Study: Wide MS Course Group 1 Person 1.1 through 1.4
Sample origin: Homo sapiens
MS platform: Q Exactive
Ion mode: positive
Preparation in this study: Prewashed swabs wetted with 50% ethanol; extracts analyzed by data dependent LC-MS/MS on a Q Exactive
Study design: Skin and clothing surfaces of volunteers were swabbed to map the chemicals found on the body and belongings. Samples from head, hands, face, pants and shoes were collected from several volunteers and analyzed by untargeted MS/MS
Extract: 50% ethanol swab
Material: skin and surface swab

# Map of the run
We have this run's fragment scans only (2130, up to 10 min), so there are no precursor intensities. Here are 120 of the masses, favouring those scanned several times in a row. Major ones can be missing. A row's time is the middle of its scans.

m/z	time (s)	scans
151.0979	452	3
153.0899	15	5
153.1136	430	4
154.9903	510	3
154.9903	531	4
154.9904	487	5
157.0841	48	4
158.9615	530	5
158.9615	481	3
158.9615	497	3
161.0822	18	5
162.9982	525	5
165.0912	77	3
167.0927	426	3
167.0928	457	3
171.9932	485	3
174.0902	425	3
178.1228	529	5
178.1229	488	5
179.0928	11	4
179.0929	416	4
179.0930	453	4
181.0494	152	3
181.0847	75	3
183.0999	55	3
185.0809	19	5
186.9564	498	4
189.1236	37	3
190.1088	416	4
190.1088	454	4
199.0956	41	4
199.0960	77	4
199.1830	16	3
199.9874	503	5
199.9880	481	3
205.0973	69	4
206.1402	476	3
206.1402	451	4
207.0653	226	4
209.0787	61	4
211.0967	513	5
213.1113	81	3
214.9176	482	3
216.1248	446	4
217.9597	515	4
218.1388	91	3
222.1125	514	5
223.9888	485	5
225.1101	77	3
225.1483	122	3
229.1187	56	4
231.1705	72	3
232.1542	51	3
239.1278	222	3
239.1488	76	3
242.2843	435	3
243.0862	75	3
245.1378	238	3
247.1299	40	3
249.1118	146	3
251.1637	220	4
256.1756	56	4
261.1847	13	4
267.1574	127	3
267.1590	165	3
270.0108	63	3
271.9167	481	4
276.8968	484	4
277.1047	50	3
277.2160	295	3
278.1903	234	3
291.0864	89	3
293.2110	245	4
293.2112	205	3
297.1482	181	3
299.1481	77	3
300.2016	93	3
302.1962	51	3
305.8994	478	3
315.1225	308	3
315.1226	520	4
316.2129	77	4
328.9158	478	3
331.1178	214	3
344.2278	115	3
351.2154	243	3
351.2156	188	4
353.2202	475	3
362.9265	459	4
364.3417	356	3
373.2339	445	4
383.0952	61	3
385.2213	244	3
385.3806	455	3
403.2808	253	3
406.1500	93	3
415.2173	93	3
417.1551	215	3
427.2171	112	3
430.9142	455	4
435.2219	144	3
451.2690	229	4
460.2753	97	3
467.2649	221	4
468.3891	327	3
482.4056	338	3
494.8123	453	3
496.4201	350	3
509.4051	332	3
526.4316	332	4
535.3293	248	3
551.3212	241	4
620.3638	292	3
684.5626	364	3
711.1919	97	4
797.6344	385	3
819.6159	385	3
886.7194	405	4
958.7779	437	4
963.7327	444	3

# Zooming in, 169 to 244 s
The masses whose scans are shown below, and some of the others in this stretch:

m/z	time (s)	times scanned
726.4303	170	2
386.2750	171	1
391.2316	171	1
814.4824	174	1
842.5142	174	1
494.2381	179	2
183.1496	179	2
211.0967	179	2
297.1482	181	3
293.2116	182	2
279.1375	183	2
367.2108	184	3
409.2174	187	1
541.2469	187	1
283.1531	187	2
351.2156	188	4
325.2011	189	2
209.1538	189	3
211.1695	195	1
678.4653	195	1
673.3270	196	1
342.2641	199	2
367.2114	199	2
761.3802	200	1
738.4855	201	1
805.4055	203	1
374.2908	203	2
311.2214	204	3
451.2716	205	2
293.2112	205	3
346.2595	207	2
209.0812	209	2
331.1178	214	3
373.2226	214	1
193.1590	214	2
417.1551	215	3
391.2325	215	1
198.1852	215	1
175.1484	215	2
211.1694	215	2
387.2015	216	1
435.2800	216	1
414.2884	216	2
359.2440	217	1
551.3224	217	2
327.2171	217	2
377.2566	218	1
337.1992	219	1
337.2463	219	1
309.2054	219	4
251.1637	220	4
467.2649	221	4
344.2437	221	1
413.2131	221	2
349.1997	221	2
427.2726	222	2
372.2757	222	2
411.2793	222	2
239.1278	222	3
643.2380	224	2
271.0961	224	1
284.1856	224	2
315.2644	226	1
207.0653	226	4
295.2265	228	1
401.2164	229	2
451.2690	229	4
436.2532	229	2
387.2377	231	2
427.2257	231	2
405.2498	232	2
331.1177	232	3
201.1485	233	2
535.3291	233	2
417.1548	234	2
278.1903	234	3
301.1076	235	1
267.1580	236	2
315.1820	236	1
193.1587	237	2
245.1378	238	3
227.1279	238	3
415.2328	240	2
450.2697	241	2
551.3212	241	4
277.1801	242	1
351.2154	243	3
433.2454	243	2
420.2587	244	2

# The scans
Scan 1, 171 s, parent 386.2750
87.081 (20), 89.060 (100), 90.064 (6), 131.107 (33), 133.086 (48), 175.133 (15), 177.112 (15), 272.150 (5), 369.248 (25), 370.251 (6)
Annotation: [M+NH4]+ of C17H36O8; best candidate, uncertain: CCCOCCOCCOCCOCCOCCOCCOCCO. Class: Organooxygen compounds.
Fragment ions:
  87.081 C5H11O+
  89.060 C4H9O2+
  131.107 C7H15O2+
  133.086 C6H13O3+
  175.133 C9H19O3+
  177.112 C8H17O4+
  369.248 C17H37O8+
Candidates for C17H36O8 [M+NH4]+, with the chance of each:
  CCCOCCOCCOCCOCCOCCOCCOCCO, p=63%
  CC(C)OCCOCCOCCOCCOCCOCCOCCO, p=6%
  something else, p=31%

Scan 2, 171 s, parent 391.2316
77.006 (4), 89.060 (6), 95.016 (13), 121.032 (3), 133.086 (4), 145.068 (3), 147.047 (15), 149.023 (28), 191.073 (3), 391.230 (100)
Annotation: Comes out with scan 1, and together they fit one molecule, C17H36O8, as [M+NH4]+ there and [M+Na]+ here. Going by this scan only: By mass alone: 133.086 C6H13O3+, 89.060 C4H9O2+. Commonly read as 89.060 (polyethylene glycol unit), though other structures fit. No confident formula. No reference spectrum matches.

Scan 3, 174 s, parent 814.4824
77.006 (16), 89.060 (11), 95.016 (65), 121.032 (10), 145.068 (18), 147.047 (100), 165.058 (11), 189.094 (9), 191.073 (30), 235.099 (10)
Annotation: By mass alone: 89.060 C4H9O2+. No confident formula. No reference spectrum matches.

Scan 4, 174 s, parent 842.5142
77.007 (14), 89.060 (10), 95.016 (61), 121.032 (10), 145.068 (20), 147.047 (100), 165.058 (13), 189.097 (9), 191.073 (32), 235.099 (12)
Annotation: By mass alone: 89.060 C4H9O2+. No confident formula. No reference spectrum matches.

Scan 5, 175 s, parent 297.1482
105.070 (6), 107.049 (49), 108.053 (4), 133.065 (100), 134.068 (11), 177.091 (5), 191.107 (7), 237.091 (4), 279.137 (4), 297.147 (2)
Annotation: The ion is C19H21O3+.
Fragment ions:
  105.070 C8H9+
  107.049 C7H7O+
  133.065 C9H9O+
  177.091 C11H13O2+
  191.107 C12H15O2+
  237.091 C16H13O2+
  279.137 C19H19O2+
  297.147 C19H21O3+ precursor

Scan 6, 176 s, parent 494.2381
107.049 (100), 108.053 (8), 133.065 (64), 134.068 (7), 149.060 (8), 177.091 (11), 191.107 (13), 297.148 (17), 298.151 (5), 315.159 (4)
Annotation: Putatively 1,7-bis(4-hydroxyphenyl)-5-[(2R,3R,4S,5S,6R)-3,4,5-trihydroxy-6-(hydroxymethyl)oxan-2-yl]oxyheptan-3-one (C25H32O9, [M+NH4]+): O=C(CCc1ccc(O)cc1)CC(CCc1ccc(O)cc1)OC1OC(CO)C(O)C(O)C1O Stereochemistry is not determined. (Phenylpropanoids and polyketides / Diarylheptanoids).
Fragment ions:
  107.049 C7H7O+
  133.065 C9H9O+
  149.060 C9H9O2+
  177.091 C11H13O2+
  191.107 C12H15O2+
  297.148 C19H21O3+
  315.159 C19H23O4+

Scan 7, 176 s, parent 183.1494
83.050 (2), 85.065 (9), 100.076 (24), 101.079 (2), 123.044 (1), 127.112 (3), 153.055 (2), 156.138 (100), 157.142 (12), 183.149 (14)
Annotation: The ion is C10H19N2O+.
Fragment ions:
  85.065 C5H9O+
  100.076 C5H10NO+
  156.138 C9H18NO+
  183.149 C10H19N2O+ precursor

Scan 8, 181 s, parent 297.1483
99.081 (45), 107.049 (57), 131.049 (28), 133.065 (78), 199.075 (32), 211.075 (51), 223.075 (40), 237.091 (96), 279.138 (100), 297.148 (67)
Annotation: The ion is C19H21O3+.
Fragment ions:
  99.081 C6H11O+
  107.049 C7H7O+
  131.049 C9H7O+
  133.065 C9H9O+
  199.075 C13H11O2+
  211.075 C14H11O2+
  223.075 C15H11O2+
  237.091 C16H13O2+
  279.138 C19H19O2+
  297.148 C19H21O3+ precursor

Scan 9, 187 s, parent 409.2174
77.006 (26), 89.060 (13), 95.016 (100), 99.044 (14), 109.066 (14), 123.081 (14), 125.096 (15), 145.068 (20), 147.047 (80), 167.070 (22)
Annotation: By mass alone: 125.096 C8H13O+, 123.081 C8H11O+, 99.044 C5H7O2+, 89.060 C4H9O2+. Candidate ion formulas, none certain: C19H38O5PS+, score 0.09. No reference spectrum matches.

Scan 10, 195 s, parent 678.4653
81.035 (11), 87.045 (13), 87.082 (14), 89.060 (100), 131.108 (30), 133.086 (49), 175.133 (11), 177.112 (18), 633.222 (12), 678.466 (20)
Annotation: By mass alone: 133.086 C6H13O3+, 89.060 C4H9O2+, 87.045 C4H7O2+. Commonly read as 133.086 (polyethylene glycol unit), 89.060 (polyethylene glycol unit), though other structures fit. No confident formula. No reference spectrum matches.

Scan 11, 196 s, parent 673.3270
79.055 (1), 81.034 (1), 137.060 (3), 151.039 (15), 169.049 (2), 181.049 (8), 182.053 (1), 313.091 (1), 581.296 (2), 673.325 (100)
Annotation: By mass alone: 81.034 C5H5O+, 79.055 C6H7+. No confident formula. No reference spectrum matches.

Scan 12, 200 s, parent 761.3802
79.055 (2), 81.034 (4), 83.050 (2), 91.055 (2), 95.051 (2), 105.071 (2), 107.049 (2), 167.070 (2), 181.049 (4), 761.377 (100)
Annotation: By mass alone: 107.049 C7H7O+, 91.055 C7H7+, 83.050 C5H7O+, 81.034 C5H5O+, 79.055 C6H7+. Commonly read as 91.055 (benzyl or tropylium), though other structures fit. No confident formula. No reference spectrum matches.

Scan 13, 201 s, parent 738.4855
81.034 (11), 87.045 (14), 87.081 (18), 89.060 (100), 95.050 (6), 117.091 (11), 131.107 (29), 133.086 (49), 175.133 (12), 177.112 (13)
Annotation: Likely formula C33H68O16 ([M+NH4]+, ion C33H72NO16+). Class: Organooxygen compounds.
Fragment ions:
  81.034 C5H5O+
  87.045 C4H7O2+
  87.081 C5H11O+
  89.060 C4H9O2+
  95.050 C6H7O+
  117.091 C6H13O2+
  131.107 C7H15O2+
  133.086 C6H13O3+
  175.133 C9H19O3+
  177.112 C8H17O4+
Candidates for C33H68O16 [M+NH4]+, with the chance of each:
  CCCOCCOCCOCCOCCOCCOCCOCCOCCOCCOCCOCCOCCOCCOCCOCCO, p=18%
  CC(C)OCCOCCOCCOCCOCCOCCOCCOCCOCCOCCOCCOCCOCCOCCOCCO (in silico), p=3%
  something else, p=79%

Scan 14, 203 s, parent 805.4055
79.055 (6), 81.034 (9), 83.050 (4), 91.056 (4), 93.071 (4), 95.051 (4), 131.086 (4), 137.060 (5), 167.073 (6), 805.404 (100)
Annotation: By mass alone: 131.086 C10H11+, 83.050 C5H7O+, 81.034 C5H5O+, 79.055 C6H7+. No confident formula. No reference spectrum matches.

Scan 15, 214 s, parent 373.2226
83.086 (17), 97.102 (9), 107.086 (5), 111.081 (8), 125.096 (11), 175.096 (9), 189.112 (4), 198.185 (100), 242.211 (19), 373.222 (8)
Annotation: Ion formula probably C19H33O7+. A better scan would help confirm this. Much of the strong signal is not assigned to this ion.

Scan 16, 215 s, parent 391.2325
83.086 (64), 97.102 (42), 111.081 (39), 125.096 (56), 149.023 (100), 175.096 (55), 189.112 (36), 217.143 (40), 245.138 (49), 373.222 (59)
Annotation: Ion formula probably C19H35O8+.
Fragment ions:
  83.086 C6H11+
  97.102 C7H13+
  111.081 C7H11O+
  125.096 C8H13O+
  149.023 C8H5O3+
  175.096 C8H15O4+
  189.112 C9H17O4+
  217.143 C11H21O4+
  245.138 C12H21O5+
  373.222 C19H33O7+

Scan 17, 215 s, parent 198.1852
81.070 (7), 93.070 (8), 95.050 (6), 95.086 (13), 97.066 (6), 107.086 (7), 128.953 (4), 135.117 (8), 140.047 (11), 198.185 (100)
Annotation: Likely formula C12H23NO ([M+H]+, ion C12H24NO+).

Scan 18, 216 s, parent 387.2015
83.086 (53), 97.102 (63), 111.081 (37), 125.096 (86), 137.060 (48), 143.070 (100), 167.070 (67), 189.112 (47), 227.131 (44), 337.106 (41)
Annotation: Candidate ion formulas, none certain: C19H31O8+, score 0.70. If C19H31O8+: assigned ions: 189.112 C9H17O4+, 167.070 C9H11O3+, 143.070 C7H11O3+, 137.060 C8H9O2+, 125.096 C8H13O+, 111.081 C7H11O+, 97.102 C7H13+, 83.086 C6H11+. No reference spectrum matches.

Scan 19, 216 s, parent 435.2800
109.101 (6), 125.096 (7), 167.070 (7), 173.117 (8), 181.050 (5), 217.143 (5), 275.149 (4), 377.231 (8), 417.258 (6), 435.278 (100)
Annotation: By mass alone: 173.117 C9H17O3+, 125.096 C8H13O+, 109.101 C8H13+. No confident formula. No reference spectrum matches.

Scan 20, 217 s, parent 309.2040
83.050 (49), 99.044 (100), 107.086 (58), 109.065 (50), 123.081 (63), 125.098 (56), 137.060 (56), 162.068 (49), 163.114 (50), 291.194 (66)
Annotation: Precursor loses H2O to 291.194. By mass alone: 109.065 C7H9O+, 107.086 C8H11+, 99.044 C5H7O2+, 83.050 C5H7O+. Candidate ion formulas, none certain: C16H30NaO4+, score 0.12. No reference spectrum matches.

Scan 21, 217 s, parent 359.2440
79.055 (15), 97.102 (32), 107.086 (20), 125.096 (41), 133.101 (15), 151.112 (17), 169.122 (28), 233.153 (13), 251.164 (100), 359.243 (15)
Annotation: By mass alone: 133.101 C10H13+, 125.096 C8H13O+, 107.086 C8H11+, 97.102 C7H13+, 79.055 C6H7+. Candidate ion formulas, none certain: C20H31N4O2+, score 0.34. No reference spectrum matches.

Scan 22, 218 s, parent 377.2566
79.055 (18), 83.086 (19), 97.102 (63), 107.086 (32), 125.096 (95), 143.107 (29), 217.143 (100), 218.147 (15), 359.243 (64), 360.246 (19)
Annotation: By mass alone: 125.096 C8H13O+, 107.086 C8H11+, 97.102 C7H13+, 83.086 C6H11+, 79.055 C6H7+. No confident formula. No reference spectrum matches.

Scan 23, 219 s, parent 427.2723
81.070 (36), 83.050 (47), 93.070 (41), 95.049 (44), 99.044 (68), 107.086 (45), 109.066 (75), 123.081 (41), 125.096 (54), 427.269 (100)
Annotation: By mass alone: 125.096 C8H13O+, 123.081 C8H11O+, 107.086 C8H11+, 99.044 C5H7O2+, 95.049 C6H7O+, 93.070 C7H9+, 83.050 C5H7O+, 81.070 C6H9+. No confident formula. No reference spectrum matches.

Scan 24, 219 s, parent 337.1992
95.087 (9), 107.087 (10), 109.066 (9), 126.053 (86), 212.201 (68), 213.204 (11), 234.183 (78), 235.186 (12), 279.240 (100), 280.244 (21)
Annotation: No confident formula. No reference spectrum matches.

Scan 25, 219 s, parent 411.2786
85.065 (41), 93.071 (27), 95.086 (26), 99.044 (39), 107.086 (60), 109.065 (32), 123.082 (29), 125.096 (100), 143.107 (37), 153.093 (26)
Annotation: By mass alone: 143.107 C8H15O2+, 125.096 C8H13O+, 109.065 C7H9O+, 107.086 C8H11+, 99.044 C5H7O2+, 95.086 C7H11+, 85.065 C5H9O+. No confident formula. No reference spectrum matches.

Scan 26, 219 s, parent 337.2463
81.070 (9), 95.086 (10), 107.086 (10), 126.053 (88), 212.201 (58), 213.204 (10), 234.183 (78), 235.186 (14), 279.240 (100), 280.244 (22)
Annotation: By mass alone: 107.086 C8H11+, 95.086 C7H11+, 81.070 C6H9+. No confident formula. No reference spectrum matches.

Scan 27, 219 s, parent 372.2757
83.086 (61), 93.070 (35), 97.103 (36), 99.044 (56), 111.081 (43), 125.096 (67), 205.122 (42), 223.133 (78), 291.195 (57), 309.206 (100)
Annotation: Ion formula probably C20H38NO5+. A better scan would help confirm this.
Fragment ions:
  83.086 C6H11+
  93.070 C7H9+
  99.044 C5H7O2+
  111.081 C7H11O+
  125.096 C8H13O+
  291.195 C18H27O3+
  309.206 C18H29O4+

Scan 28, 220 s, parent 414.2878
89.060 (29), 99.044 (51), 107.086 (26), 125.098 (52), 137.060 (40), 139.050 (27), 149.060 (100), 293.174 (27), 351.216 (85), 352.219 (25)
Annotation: By mass alone: 139.050 C6H7N2O2+, 107.086 C8H11+, 99.044 C5H7O2+, 89.060 C4H9O2+. Commonly read as 89.060 (polyethylene glycol unit), though other structures fit. No confident formula. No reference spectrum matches.

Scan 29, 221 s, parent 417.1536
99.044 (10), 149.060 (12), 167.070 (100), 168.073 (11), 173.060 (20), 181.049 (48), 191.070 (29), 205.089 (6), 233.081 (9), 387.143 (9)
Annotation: Likely formula C22H24O8 ([M+H]+, ion C22H25O8+).
Fragment ions:
  99.044 C5H7O2+
  149.060 C9H9O2+
  167.070 C9H11O3+
  173.060 C11H9O2+
  181.049 C9H9O4+
  191.070 C11H11O3+
  233.081 C13H13O4+
  387.143 C21H23O7+
Candidates, with the chance of each:
  COc1cc(C2OCC3C(c4cc(OC)c5c(c4)OCO5)OCC23)cc(OC)c1O as [M+H]+, p=7%
  COc1cc(C2OCC3C(c4cc(OC)c(O)c(OC)c4)OCC23)cc(C=O)c1O as [M+H]+, p=4%
  Ciwujiatone, COc1cc(C(=O)C2COC(c3cc(OC)c(O)c(OC)c3)C2CO)cc(OC)c1O as [M+H-H2O]+, p=4%
  1-Acetoxypinoresinol, COc1cc(C2OCC3(OC(C)=O)C(c4ccc(O)c(OC)c4)OCC23)ccc1O as [M+H]+, p=4%
  something else, p=81%

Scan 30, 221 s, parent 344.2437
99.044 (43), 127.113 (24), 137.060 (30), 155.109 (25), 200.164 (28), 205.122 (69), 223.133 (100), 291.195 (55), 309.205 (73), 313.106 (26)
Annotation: The ion is C18H34NO5+. A better scan would help confirm this.

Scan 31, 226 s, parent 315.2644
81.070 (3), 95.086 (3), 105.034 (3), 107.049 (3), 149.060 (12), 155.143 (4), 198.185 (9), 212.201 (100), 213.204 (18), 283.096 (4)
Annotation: [M+H]+ of C17H34N2O3; best candidate, uncertain: 2-[3-(decanoylamino)propyl-dimethylazaniumyl]acetate, CCCCCCCCCC(=O)NCCC[N+](C)(C)CC(=O)[O-].
Fragment ions:
  149.060 C9H9O2+
  198.185 C12H24NO+
  212.201 C13H26NO+
Candidates for C17H34N2O3 [M+H]+, with the chance of each:
  2-[3-(decanoylamino)propyl-dimethylazaniumyl]acetate, CCCCCCCCCC(=O)NCCC[N+](C)(C)CC(=O)[O-], p=66%
  something else, p=34%

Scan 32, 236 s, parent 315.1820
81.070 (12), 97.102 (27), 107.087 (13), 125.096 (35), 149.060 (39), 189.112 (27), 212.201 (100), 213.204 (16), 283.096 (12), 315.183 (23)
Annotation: By mass alone: 125.096 C8H13O+, 97.102 C7H13+, 81.070 C6H9+. No confident formula. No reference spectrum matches.

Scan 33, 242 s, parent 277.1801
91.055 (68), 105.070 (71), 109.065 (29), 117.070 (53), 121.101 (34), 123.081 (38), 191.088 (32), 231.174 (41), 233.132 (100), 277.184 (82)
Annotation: Precursor loses CH2O2 to 231.174. By mass alone: 123.081 C8H11O+, 121.101 C9H13+, 117.070 C9H9+, 109.065 C7H9O+, 105.070 C8H9+, 91.055 C7H7+. Commonly read as 91.055 (benzyl or tropylium), though other structures fit. No confident formula. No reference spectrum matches.

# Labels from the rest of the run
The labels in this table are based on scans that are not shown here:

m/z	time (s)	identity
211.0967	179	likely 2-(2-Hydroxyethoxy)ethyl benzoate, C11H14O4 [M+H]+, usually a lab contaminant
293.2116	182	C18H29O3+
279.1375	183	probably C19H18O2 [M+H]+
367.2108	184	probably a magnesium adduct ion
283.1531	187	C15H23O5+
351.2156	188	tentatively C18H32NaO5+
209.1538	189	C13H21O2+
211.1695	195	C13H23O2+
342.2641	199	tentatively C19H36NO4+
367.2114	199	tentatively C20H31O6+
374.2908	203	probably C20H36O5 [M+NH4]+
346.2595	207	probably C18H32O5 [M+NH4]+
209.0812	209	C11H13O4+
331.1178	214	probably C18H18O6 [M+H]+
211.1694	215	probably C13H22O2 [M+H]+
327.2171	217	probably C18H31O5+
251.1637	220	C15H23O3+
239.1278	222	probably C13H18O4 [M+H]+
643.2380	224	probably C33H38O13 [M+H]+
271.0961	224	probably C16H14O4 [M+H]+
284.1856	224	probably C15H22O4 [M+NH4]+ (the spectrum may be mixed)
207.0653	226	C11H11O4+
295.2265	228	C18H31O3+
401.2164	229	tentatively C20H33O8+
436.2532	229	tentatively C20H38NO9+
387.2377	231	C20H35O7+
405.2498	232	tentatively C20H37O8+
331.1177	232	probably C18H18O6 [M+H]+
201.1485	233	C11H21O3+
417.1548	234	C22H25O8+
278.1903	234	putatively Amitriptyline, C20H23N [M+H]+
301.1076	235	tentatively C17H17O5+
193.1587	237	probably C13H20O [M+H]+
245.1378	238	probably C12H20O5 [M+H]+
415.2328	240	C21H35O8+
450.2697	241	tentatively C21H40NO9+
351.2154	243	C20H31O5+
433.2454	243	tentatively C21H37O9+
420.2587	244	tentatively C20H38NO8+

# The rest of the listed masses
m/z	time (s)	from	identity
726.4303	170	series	probably an ethoxylated polymer, one of a series with steps of C2H4O
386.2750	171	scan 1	tentatively CCCOCCOCCOCCOCCOCCOCCOCCO, C17H36O8 [M+NH4]+, usually a lab contaminant
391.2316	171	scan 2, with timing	probably [M+Na]+ of the molecule that gives 386.2750 (tentatively CCCOCCOCCOCCOCCOCCOCCOCCO), usually a lab contaminant
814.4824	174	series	probably an ethoxylated polymer, one of a series with steps of C2H4O
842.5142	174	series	probably an ethoxylated polymer, one of a series with steps of C2H4O
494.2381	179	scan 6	putatively 1,7-bis(4-hydroxyphenyl)-5-[(2R,3R,4S,5S,6R)-3,4,5-trihydroxy-6-(hydroxymethyl)oxan-2-yl]oxyheptan-3-one or an isomer, C25H32O9 [M+NH4]+
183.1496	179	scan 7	C10H19N2O+
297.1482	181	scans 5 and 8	C19H21O3+
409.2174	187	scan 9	not assigned
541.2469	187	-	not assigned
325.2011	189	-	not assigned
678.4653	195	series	probably an ethoxylated polymer, one of a series with steps of C2H4O
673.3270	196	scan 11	not assigned
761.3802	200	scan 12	not assigned
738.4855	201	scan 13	probably C33H68O16 [M+NH4]+
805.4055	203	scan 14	not assigned
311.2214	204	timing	probably [M+H-H2O]+ of the molecule that gives 346.2595 (C18H32O5)
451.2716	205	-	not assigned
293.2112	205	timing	probably [M+H-2H2O]+ of the molecule that gives 346.2595 (C18H32O5)
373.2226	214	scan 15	tentatively C19H33O7+ (the spectrum may be mixed)
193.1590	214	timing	probably [M+H-H2O]+ of the molecule that gives 211.1694 (C13H22O2)
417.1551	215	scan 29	probably C22H24O8 [M+H]+
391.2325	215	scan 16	tentatively C19H35O8+
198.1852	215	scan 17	probably C12H23NO [M+H]+
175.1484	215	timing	probably [M+H-2H2O]+ of the molecule that gives 211.1694 (C13H22O2)
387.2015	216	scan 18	not assigned
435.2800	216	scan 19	not assigned
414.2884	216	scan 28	not assigned
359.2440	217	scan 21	not assigned
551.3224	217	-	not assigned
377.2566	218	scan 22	not assigned
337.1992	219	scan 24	not assigned
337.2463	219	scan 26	not assigned
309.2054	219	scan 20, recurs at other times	not assigned (perhaps background, or a peak's tail)
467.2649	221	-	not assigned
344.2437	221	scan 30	probably C18H34NO5+
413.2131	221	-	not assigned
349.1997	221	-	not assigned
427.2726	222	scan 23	not assigned
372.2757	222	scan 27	tentatively C20H38NO5+
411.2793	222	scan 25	not assigned
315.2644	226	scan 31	tentatively 2-[3-(decanoylamino)propyl-dimethylazaniumyl]acetate, C17H34N2O3 [M+H]+, usually a lab contaminant
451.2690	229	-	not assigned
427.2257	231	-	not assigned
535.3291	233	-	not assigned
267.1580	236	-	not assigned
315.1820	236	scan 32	not assigned
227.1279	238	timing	probably [M+H-H2O]+ of the molecule that gives 245.1378 (C12H20O5)
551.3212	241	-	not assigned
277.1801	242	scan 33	not assigned

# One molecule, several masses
- At 171 s, 2 masses probably come from one molecule, tentatively CCCOCCOCCOCCOCCOCCOCCOCCO (C17H36O8), usually a lab contaminant: 386.2750 [M+NH4]+ and 391.2316 [M+Na]+.
- At 207 s, 3 masses probably come from one molecule, C18H32O5: 346.2595 [M+NH4]+, 311.2214 [M+H-H2O]+ and 293.2112 [M+H-2H2O]+.
- At 215 s, 3 masses probably come from one molecule, C13H22O2: 211.1694 [M+H]+, 193.1590 [M+H-H2O]+ and 175.1484 [M+H-2H2O]+.
- At 238 s, 2 masses probably come from one molecule, C12H20O5: 245.1378 [M+H]+ and 227.1279 [M+H-H2O]+.